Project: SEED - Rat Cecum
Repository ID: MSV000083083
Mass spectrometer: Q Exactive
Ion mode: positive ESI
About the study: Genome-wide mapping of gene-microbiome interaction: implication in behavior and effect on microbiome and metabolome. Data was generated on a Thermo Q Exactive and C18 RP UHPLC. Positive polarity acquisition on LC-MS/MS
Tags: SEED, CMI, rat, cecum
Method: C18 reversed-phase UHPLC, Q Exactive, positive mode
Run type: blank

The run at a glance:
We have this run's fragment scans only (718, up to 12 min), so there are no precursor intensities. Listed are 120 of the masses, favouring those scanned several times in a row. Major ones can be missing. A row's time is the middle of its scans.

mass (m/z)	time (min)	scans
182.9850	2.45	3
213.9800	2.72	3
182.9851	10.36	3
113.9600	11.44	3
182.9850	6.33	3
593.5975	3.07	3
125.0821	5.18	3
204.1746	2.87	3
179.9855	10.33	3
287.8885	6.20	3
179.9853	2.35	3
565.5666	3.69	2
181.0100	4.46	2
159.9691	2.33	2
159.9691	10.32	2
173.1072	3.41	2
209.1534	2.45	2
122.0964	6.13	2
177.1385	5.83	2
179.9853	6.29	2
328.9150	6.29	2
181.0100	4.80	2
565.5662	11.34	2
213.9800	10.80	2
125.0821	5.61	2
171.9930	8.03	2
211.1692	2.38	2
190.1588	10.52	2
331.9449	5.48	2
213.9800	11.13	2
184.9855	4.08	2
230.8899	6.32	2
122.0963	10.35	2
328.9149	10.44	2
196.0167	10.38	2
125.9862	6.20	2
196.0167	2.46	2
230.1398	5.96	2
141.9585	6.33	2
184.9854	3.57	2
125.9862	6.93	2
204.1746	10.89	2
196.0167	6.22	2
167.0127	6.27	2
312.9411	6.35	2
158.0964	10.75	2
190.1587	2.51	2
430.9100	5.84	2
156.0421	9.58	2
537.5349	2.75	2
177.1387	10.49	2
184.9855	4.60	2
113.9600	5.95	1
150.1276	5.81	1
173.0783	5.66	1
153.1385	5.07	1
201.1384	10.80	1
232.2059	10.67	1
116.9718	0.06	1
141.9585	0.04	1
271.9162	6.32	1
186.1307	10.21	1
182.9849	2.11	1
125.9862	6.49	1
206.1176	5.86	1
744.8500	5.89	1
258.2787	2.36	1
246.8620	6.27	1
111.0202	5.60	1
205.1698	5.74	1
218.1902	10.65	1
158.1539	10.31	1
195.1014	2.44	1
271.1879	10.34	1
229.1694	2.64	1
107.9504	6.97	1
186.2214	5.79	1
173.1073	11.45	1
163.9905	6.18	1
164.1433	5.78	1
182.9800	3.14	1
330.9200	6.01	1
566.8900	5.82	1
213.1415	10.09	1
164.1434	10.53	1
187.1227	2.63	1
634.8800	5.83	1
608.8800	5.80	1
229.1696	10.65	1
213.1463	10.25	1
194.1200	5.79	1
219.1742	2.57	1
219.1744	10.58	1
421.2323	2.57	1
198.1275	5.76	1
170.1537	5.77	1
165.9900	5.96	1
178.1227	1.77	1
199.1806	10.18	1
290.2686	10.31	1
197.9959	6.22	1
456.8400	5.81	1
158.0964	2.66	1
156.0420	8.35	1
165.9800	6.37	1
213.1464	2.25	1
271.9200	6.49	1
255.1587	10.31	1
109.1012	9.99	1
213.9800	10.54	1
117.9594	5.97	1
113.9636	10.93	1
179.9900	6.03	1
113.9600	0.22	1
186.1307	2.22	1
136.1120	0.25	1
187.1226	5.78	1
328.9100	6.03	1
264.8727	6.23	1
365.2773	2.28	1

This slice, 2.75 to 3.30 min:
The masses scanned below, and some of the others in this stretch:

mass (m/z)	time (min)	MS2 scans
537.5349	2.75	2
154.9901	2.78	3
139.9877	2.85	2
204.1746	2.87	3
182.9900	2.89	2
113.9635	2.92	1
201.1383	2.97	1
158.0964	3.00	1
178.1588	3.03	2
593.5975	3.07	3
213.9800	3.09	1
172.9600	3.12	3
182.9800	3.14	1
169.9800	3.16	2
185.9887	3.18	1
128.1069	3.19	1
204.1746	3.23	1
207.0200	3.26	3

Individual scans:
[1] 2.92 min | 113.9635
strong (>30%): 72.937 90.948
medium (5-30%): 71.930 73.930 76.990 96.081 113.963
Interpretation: Reads as iron adduct ion (FeC2H4NO+).

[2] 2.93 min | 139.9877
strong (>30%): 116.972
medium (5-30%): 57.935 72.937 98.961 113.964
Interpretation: Likely inorganic or metal-containing ion.

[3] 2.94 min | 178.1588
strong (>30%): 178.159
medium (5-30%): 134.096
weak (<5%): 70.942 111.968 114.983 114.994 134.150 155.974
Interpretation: Ion C12H20N+, likely [M+H]+ of C12H19N; structure open.

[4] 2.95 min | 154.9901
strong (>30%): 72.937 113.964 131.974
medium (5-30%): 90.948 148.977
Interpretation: Likely inorganic or metal-containing ion.

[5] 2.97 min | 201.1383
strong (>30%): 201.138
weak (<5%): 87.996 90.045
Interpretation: Composition C13H17N2+; not identified further. This scan alone may not settle the call.

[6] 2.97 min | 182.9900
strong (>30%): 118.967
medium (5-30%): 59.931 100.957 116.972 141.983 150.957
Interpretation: Likely inorganic or metal-containing ion.

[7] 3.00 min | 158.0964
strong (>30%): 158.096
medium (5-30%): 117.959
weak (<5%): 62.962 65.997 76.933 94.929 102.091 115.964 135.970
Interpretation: Likely inorganic or metal-containing ion.

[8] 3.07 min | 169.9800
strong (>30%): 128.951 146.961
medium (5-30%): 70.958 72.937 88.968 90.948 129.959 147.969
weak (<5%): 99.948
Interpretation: Likely inorganic or metal-containing ion.

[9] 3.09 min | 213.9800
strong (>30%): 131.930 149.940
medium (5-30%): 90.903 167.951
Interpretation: Likely inorganic or metal-containing ion.

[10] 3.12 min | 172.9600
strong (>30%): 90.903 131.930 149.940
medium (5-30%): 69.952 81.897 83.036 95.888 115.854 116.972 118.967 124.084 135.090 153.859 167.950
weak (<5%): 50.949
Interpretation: Likely inorganic or metal-containing ion.

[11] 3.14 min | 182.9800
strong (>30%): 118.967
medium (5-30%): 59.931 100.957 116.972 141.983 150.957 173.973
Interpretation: Likely inorganic or metal-containing ion.

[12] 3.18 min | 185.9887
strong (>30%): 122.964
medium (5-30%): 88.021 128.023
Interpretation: Likely inorganic or metal-containing ion. This scan alone may not settle the call.

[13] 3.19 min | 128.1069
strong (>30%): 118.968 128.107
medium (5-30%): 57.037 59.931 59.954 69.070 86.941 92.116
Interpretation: Composition C7H14NO+; not identified further.

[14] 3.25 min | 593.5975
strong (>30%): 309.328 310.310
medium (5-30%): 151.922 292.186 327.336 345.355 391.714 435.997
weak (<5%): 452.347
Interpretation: [M+H]+ of C38H76N2O2; a weak lead is CCCCCCCCCCCCCCCCCC(=O)NCCNC(=O)CCCCCCCCCCCCCCCCC or something close to it. Likely class: Fatty Acyls.
Assigned peaks:
327.336 = C20H43N2O+
310.310 = C20H40NO+
309.328 = C20H41N2+
Possible structures for C38H76N2O2 [M+H]+ (probability):
CCCCCCCCCCCCCCCCCC(=O)NCCNC(=O)CCCCCCCCCCCCCCCCC 48%
none of these 52%

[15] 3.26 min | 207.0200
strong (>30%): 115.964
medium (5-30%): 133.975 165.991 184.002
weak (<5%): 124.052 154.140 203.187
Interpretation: Likely inorganic or metal-containing ion. This scan alone may not settle the call.

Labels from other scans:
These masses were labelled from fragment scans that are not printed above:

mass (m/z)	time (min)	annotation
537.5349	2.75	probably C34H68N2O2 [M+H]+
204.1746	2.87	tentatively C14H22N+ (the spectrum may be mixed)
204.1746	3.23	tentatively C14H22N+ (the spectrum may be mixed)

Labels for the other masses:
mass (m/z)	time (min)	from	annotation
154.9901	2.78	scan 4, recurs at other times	probably an inorganic or metal-containing ion (perhaps background, or a peak's tail)
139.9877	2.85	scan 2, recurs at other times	probably an inorganic or metal-containing ion (perhaps background, or a peak's tail)
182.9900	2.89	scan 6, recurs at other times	probably an inorganic or metal-containing ion (perhaps background, or a peak's tail)
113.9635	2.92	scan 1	probably an iron adduct ion
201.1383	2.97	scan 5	probably C13H17N2+
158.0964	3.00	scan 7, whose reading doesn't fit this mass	unknown
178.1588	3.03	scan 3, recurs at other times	probably C12H19N [M+H]+ (perhaps background, or a peak's tail)
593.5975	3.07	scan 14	tentatively CCCCCCCCCCCCCCCCCC(=O)NCCNC(=O)CCCCCCCCCCCCCCCCC or an isomer, C38H76N2O2 [M+H]+, usually a lab contaminant
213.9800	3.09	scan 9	probably an inorganic or metal-containing ion
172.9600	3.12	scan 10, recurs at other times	probably an inorganic or metal-containing ion (perhaps background, or a peak's tail)
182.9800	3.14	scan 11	probably an inorganic or metal-containing ion
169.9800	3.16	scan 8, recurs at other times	probably an inorganic or metal-containing ion (perhaps background, or a peak's tail)
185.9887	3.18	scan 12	probably an inorganic or metal-containing ion
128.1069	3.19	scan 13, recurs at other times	probably C7H14NO+ (perhaps background, or a peak's tail)
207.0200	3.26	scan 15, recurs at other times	probably an inorganic or metal-containing ion (perhaps background, or a peak's tail)